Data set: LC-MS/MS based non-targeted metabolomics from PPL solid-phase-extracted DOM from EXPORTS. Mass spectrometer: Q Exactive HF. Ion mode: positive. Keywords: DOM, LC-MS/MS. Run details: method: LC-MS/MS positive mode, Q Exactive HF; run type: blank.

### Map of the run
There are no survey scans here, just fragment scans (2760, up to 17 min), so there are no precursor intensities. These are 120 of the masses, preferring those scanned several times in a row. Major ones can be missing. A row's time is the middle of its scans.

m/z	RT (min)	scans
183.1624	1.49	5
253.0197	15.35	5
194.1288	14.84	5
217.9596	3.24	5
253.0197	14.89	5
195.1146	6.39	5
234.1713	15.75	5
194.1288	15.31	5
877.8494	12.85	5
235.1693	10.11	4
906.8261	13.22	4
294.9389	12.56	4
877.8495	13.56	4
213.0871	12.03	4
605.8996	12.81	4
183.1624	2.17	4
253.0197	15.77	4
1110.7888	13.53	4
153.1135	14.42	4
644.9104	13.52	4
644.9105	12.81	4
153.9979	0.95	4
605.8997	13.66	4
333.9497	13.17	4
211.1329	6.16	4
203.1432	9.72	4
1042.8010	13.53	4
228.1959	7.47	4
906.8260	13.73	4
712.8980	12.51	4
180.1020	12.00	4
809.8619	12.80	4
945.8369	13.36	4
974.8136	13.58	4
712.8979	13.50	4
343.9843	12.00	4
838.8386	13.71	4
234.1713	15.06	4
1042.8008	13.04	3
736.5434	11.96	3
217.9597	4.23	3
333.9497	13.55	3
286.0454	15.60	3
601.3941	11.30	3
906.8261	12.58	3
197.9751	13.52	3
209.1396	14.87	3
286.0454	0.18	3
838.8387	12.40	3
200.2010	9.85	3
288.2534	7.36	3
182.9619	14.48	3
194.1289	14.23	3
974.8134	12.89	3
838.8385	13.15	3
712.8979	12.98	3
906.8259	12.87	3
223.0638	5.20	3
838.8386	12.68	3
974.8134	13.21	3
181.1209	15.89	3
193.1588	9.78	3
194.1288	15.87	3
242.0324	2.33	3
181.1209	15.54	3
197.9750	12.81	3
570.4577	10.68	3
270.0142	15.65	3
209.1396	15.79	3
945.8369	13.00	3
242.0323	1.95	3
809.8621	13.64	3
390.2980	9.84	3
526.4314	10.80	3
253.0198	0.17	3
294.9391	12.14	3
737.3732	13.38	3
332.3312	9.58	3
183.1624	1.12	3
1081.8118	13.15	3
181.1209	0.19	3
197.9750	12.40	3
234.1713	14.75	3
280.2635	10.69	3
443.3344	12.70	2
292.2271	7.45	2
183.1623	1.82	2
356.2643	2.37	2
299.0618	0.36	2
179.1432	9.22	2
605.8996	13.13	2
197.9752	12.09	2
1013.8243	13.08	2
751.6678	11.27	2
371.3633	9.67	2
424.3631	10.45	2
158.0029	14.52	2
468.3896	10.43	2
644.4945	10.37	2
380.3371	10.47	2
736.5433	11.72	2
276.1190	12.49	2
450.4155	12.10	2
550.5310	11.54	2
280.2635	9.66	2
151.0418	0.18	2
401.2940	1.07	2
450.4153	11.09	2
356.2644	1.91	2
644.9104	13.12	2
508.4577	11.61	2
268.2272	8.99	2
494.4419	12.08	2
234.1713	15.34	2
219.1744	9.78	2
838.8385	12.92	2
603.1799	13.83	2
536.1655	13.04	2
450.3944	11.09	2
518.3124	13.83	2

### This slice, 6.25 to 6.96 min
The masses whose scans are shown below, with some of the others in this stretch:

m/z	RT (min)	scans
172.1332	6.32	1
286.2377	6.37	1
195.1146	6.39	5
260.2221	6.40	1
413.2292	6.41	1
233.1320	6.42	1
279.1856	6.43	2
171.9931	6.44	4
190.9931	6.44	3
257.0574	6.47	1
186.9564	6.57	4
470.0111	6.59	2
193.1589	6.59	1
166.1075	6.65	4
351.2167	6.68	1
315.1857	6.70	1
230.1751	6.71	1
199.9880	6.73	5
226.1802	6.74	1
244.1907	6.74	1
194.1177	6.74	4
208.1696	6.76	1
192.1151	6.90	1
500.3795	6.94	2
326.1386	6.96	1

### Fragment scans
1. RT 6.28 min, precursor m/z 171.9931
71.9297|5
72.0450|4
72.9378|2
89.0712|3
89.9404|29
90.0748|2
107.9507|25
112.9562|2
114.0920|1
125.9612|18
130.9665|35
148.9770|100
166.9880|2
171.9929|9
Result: Reads as inorganic or metal-containing ion.

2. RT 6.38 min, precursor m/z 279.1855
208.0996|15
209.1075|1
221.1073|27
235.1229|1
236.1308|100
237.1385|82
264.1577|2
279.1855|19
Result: C19H23N2+; most likely C19H22N2 as [M+H]+. No structure assigned.
Peaks: 208.0996: C14H12N2+•; 221.1073: C15H13N2+; 236.1308: C16H16N2+•; 237.1385: C16H17N2+; 279.1855: precursor
Possible structures for C19H22N2 [M+H]+ (probability): CCN(c1ccc(-c2cc3ccccc3[nH]2)cc1)C(C)C (in silico): 0.10; other: 0.90

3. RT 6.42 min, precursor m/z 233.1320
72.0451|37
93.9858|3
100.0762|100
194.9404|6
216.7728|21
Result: C10H21N2O2S+; most likely C10H20N2O2S as [M+H]+. No structure assigned.
Peaks: 72.0451: C3H6NO+; 100.0762: C5H10NO+

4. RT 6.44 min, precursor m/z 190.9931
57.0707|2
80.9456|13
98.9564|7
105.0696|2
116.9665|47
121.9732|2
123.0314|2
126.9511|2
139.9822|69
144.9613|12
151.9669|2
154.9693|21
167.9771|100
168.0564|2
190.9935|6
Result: Reads as inorganic or metal-containing ion.

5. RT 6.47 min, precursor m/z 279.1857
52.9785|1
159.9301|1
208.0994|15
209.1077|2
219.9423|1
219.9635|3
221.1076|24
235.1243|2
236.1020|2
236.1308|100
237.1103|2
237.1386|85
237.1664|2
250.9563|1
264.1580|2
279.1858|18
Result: C19H23N2+; most likely C19H22N2 as [M+H]+. No structure assigned.
Peaks: 208.0994: C14H12N2+•; 221.1076: C15H13N2+; 236.1308: C16H16N2+•; 237.1386: C16H17N2+; 279.1858: precursor
Possible structures for C19H22N2 [M+H]+ (probability): CCN(c1ccc(-c2cc3ccccc3[nH]2)cc1)C(C)C (in silico): 0.10; other: 0.90

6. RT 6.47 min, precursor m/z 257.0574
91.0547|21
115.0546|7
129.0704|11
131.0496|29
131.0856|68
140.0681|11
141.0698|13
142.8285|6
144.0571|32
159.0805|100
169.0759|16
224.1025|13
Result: Best ion formula, uncertain: C11H14O5P+.
Peaks: 91.0547: C7H7+; 115.0546: C9H7+; 129.0704: C10H9+; 131.0496: C9H7O+; 131.0856: C10H11+; 141.0698: C11H9+; 144.0571: C10H8O+•; 159.0805: C11H11O+

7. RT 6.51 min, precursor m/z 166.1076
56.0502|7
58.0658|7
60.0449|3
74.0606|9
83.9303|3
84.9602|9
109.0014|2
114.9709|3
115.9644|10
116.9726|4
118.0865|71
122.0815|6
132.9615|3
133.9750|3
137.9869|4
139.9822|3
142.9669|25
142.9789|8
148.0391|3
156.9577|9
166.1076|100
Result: Composition C6H16NO4+; not identified further.
Peaks: 56.0502: C3H6N+; 58.0658: C3H8N+; 74.0606: C3H8NO+; 118.0865: C5H12NO2+; 122.0815: C4H12NO3+; 166.1076: precursor
Possible structures for C6H15NO4 [M+H]+ (probability): 2-hydroxy-N,N-bis(2-hydroxyethyl)ethanamine oxide, [O-][N+](CCO)(CCO)CCO: 0.48; other: 0.52

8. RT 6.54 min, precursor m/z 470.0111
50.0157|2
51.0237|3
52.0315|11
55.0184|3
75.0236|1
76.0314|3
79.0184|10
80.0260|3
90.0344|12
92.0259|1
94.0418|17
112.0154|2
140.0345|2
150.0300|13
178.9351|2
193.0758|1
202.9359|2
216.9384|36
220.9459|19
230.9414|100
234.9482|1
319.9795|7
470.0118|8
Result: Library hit: Iodonitrotetrazolium; C19H13IN5O2; [M]+; O=[N+]([O-])c1ccc(-[n+]2nc(-c3ccccc3)nn2-c2ccc(I)cc2)cc1.

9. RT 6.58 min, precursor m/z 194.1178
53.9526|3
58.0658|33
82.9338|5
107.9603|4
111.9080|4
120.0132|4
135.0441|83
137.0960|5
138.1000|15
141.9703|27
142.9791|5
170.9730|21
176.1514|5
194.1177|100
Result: Tentatively (4-carboxyphenyl)methyl-trimethylazanium, C[N+](C)(C)Cc1ccc(C(=O)O)cc1 (C11H16NO2, [M]+). A better scan would help confirm this.
Peaks: 58.0658: C3H8N+; 135.0441: C8H7O2+; 137.0960: C9H13O+; 194.1177: precursor
Possible structures for C11H16NO2 [M]+ (probability): (4-carboxyphenyl)methyl-trimethylazanium, C[N+](C)(C)Cc1ccc(C(=O)O)cc1: 0.53; (3-carboxyphenyl)methyl-trimethylazanium, C[N+](C)(C)Cc1cccc(C(=O)O)c1: 0.06; other: 0.41

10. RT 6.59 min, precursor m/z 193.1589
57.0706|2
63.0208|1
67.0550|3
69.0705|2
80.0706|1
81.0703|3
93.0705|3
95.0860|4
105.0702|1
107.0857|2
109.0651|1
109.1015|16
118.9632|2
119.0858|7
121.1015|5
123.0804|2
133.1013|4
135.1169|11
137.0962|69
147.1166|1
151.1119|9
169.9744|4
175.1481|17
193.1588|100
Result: C13H21O+; most likely C13H20O as [M+H]+. No structure assigned.
Peaks: 67.0550: C5H7+; 95.0860: C7H11+; 109.1015: C8H13+; 119.0858: C9H11+; 121.1015: C9H13+; 133.1013: C10H13+; 135.1169: C10H15+; 137.0962: C9H13O+; 151.1119: C10H15O+; 175.1481: C13H19+; 193.1588: precursor
Possible structures for C13H20O [M+H]+ (probability): Ionone, CC(=O)C=CC1C(C)=CCCC1(C)C: 0.42; 3,5,5-trimethyl-6-(2-methylprop-1-enyl)cyclohex-3-en-1-one, CC(C)=CC1C(=O)CC(C)=CC1(C)C: 0.04; other: 0.54

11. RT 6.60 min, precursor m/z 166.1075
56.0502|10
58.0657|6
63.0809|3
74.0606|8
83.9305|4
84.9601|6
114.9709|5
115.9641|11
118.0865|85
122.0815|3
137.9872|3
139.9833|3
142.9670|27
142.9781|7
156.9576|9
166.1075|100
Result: Composition C6H16NO4+; not identified further.
Peaks: 56.0502: C3H6N+; 58.0657: C3H8N+; 74.0606: C3H8NO+; 118.0865: C5H12NO2+; 166.1075: precursor
Possible structures for C6H15NO4 [M+H]+ (probability): 2-hydroxy-N,N-bis(2-hydroxyethyl)ethanamine oxide, [O-][N+](CCO)(CCO)CCO: 0.45; other: 0.55

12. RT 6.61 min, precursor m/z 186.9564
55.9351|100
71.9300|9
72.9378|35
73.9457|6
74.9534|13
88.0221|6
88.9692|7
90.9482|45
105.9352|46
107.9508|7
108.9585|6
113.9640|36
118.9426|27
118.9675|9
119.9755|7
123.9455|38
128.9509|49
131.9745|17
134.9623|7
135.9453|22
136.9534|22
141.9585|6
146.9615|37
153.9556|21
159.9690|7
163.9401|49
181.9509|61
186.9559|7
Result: Reads as inorganic or metal-containing ion.

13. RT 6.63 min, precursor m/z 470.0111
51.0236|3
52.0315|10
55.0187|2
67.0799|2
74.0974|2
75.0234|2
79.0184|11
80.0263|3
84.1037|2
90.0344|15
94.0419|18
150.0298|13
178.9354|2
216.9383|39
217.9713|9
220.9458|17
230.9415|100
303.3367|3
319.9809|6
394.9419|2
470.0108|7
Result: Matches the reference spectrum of Iodonitrotetrazolium. Formula C19H13IN5O2, ion [M]+, structure c1cc(-n2nc(-c3ccccc3)n[n+]2-c2ccc([N+](=O)[O-])cc2)ccc1I.

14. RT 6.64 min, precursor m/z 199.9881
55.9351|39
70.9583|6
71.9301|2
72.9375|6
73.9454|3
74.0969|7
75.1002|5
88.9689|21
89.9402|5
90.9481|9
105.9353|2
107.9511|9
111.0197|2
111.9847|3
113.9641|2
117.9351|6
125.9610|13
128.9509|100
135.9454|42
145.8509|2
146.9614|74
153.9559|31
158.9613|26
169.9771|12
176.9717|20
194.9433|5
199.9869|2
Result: Reads as inorganic or metal-containing ion.

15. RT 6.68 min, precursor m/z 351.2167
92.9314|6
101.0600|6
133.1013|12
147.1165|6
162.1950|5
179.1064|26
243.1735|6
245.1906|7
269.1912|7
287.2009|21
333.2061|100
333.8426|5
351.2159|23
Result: C20H31O5+; most likely C20H30O5 as [M+H]+. No structure assigned.

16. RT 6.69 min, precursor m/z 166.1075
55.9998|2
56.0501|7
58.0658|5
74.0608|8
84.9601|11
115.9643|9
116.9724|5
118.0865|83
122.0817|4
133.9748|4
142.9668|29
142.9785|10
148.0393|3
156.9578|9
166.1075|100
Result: Composition C6H16NO4+; not identified further.
Peaks: 56.0501: C3H6N+; 58.0658: C3H8N+; 74.0608: C3H8NO+; 118.0865: C5H12NO2+; 122.0817: C4H12NO3+; 166.1075: precursor
Possible structures for C6H15NO4 [M+H]+ (probability): 2-hydroxy-N,N-bis(2-hydroxyethyl)ethanamine oxide, [O-][N+](CCO)(CCO)CCO: 0.48; other: 0.52

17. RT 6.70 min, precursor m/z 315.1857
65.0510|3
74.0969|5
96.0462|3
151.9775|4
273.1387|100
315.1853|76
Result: C22H23N2+; most likely C22H22N2 as [M+H]+. No structure assigned.
Peaks: 74.0969: C4H12N+; 273.1387: C19H17N2+; 315.1853: precursor

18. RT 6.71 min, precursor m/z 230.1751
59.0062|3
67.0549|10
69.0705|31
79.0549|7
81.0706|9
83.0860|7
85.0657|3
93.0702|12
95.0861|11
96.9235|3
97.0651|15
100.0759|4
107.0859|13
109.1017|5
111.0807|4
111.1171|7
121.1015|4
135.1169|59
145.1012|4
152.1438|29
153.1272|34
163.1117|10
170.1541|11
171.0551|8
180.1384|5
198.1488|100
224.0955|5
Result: C12H24NO3+; most likely C12H23NO3 as [M+H]+. No structure assigned.
Peaks: 67.0549: C5H7+; 69.0705: C5H9+; 79.0549: C6H7+; 81.0706: C6H9+; 83.0860: C6H11+; 93.0702: C7H9+; 95.0861: C7H11+; 97.0651: C6H9O+; 100.0759: C5H10NO+; 107.0859: C8H11+; 109.1017: C8H13+; 111.0807: C7H11O+; 111.1171: C8H15+; 135.1169: C10H15+; 145.1012: C11H13+; 152.1438: C10H18N+; 153.1272: C10H17O+; 163.1117: C11H15O+; 170.1541: C10H20NO+; 180.1384: C11H18NO+; 198.1488: C11H20NO2+

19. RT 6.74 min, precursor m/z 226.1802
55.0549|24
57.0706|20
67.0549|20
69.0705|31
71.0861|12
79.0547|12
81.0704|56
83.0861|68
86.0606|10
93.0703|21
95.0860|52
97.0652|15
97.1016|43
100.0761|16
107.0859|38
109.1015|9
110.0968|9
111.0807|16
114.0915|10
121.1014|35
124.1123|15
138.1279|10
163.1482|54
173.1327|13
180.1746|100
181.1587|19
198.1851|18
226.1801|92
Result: Composition C13H24NO2+; not identified further.
Peaks: 55.0549: C4H7+; 57.0706: C4H9+; 67.0549: C5H7+; 69.0705: C5H9+; 71.0861: C5H11+; 79.0547: C6H7+; 81.0704: C6H9+; 83.0861: C6H11+; 86.0606: C4H8NO+; 93.0703: C7H9+; 95.0860: C7H11+; 97.0652: C6H9O+; 97.1016: C7H13+; 100.0761: C5H10NO+; 107.0859: C8H11+; 109.1015: C8H13+; 110.0968: C7H12N+; 111.0807: C7H11O+; 114.0915: C6H12NO+; 121.1014: C9H13+; 124.1123: C8H14N+; 138.1279: C9H16N+; 163.1482: C12H19+; 173.1327: C13H17+; 180.1746: C12H22N+; 181.1587: C12H21O+; 198.1851: C12H24NO+; 226.1801: precursor
Possible structures (probability): 13-amino-13-oxotridecanoic acid, NC(=O)CCCCCCCCCCCC(=O)O as [M+H-H2O]+ (in silico): 0.09; azacyclotetradecane-2,14-dione, O=C1CCCCCCCCCCCC(=O)N1 as [M+H]+: 0.03; 12-(methylamino)-12-oxododecanoic acid, CNC(=O)CCCCCCCCCCC(=O)O as [M+H-H2O]+: 0.03; other: 0.85

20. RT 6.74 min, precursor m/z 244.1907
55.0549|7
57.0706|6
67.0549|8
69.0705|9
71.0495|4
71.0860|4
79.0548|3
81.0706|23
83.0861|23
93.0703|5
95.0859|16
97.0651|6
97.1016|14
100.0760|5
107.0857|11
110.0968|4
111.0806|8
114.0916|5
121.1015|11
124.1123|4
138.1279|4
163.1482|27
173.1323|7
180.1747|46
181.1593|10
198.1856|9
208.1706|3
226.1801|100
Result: C13H26NO3+; most likely C13H25NO3 as [M+H]+. No structure assigned.
Peaks: 55.0549: C4H7+; 57.0706: C4H9+; 67.0549: C5H7+; 69.0705: C5H9+; 71.0495: C4H7O+; 71.0860: C5H11+; 81.0706: C6H9+; 83.0861: C6H11+; 93.0703: C7H9+; 95.0859: C7H11+; 97.0651: C6H9O+; 97.1016: C7H13+; 100.0760: C5H10NO+; 107.0857: C8H11+; 111.0806: C7H11O+; 114.0916: C6H12NO+; 121.1015: C9H13+; 163.1482: C12H19+; 173.1323: C13H17+; 180.1747: C12H22N+; 181.1593: C12H21O+; 198.1856: C12H24NO+; 226.1801: C13H24NO2+
Possible structures for C13H25NO3 [M+H]+ (probability): 13-amino-13-oxotridecanoic acid, NC(=O)CCCCCCCCCCCC(=O)O (in silico): 0.21; other: 0.79

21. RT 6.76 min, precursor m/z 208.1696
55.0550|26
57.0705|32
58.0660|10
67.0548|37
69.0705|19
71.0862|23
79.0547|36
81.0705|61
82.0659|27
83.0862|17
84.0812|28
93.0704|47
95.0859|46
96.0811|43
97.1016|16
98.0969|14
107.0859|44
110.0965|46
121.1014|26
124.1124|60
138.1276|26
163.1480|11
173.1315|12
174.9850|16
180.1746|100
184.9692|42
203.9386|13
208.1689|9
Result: Elutes with scan 20, and together they fit one molecule, C13H25NO3, as [M+H]+ there and [M+H-2H2O]+ here. The ion is then C13H22NO+.
Peaks: 55.0550: C4H7+; 57.0705: C4H9+; 58.0660: C3H8N+; 67.0548: C5H7+; 69.0705: C5H9+; 71.0862: C5H11+; 79.0547: C6H7+; 81.0705: C6H9+; 82.0659: C5H8N+; 83.0862: C6H11+; 84.0812: C5H10N+; 93.0704: C7H9+; 95.0859: C7H11+; 96.0811: C6H10N+; 97.1016: C7H13+; 98.0969: C6H12N+; 107.0859: C8H11+; 110.0965: C7H12N+; 121.1014: C9H13+; 124.1124: C8H14N+; 138.1276: C9H16N+; 163.1480: C12H19+; 180.1746: C12H22N+; 208.1689: precursor

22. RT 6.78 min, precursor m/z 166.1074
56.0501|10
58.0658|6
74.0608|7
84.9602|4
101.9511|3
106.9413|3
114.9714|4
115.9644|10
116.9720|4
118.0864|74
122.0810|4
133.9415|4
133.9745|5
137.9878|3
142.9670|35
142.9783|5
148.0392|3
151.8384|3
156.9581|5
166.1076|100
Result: Composition C6H16NO4+; not identified further.
Peaks: 56.0501: C3H6N+; 58.0658: C3H8N+; 74.0608: C3H8NO+; 118.0864: C5H12NO2+; 122.0810: C4H12NO3+; 166.1076: precursor
Possible structures for C6H15NO4 [M+H]+ (probability): 2-hydroxy-N,N-bis(2-hydroxyethyl)ethanamine oxide, [O-][N+](CCO)(CCO)CCO: 0.48; other: 0.52

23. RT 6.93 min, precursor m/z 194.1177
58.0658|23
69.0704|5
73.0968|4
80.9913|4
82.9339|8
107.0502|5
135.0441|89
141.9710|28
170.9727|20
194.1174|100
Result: Tentatively (4-carboxyphenyl)methyl-trimethylazanium, C[N+](C)(C)Cc1ccc(C(=O)O)cc1 (C11H16NO2, [M]+).
Peaks: 58.0658: C3H8N+; 69.0704: C5H9+; 107.0502: C7H7O+; 135.0441: C8H7O2+; 194.1174: precursor
Possible structures for C11H16NO2 [M]+ (probability): (4-carboxyphenyl)methyl-trimethylazanium, C[N+](C)(C)Cc1ccc(C(=O)O)cc1: 0.54; (3-carboxyphenyl)methyl-trimethylazanium, C[N+](C)(C)Cc1cccc(C(=O)O)c1: 0.06; other: 0.40

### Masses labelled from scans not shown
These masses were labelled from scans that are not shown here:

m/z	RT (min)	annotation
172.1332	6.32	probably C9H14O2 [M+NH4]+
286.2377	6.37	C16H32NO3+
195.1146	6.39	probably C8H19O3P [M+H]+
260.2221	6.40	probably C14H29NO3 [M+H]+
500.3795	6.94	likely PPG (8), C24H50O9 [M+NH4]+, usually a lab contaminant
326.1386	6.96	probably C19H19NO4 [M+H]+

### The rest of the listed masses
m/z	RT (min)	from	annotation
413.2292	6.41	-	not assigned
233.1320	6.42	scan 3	probably C10H20N2O2S [M+H]+
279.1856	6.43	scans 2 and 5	probably C19H22N2 [M+H]+
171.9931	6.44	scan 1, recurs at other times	probably an inorganic or metal-containing ion (perhaps background, or a peak's tail)
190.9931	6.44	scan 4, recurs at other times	probably an inorganic or metal-containing ion (perhaps background, or a peak's tail)
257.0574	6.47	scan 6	tentatively C11H14O5P+
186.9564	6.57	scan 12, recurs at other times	probably an inorganic or metal-containing ion (perhaps background, or a peak's tail)
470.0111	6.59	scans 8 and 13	putatively Iodonitrotetrazolium, C19H13IN5O2 [M]+
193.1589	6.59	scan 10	probably C13H20O [M+H]+
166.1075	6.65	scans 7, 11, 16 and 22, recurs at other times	C6H16NO4+ (perhaps background, or a peak's tail)
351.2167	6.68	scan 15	probably C20H30O5 [M+H]+
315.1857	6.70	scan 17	probably C22H22N2 [M+H]+
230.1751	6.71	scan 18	probably C12H23NO3 [M+H]+
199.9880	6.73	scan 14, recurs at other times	probably an inorganic or metal-containing ion (perhaps background, or a peak's tail)
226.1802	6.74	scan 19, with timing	probably [M+H-H2O]+ of the molecule that gives 244.1907 (C13H25NO3)
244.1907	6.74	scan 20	probably C13H25NO3 [M+H]+
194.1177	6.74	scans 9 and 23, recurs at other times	tentatively (4-carboxyphenyl)methyl-trimethylazanium, C11H16NO2 [M]+, usually a lab contaminant (perhaps background, or a peak's tail)
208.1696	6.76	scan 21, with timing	probably [M+H-2H2O]+ of the molecule that gives 244.1907 (C13H25NO3)
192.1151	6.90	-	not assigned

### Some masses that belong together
- At 6.74 min, 3 masses probably come from one molecule, C13H25NO3: 244.1907 [M+H]+, 226.1802 [M+H-H2O]+ and 208.1696 [M+H-2H2O]+.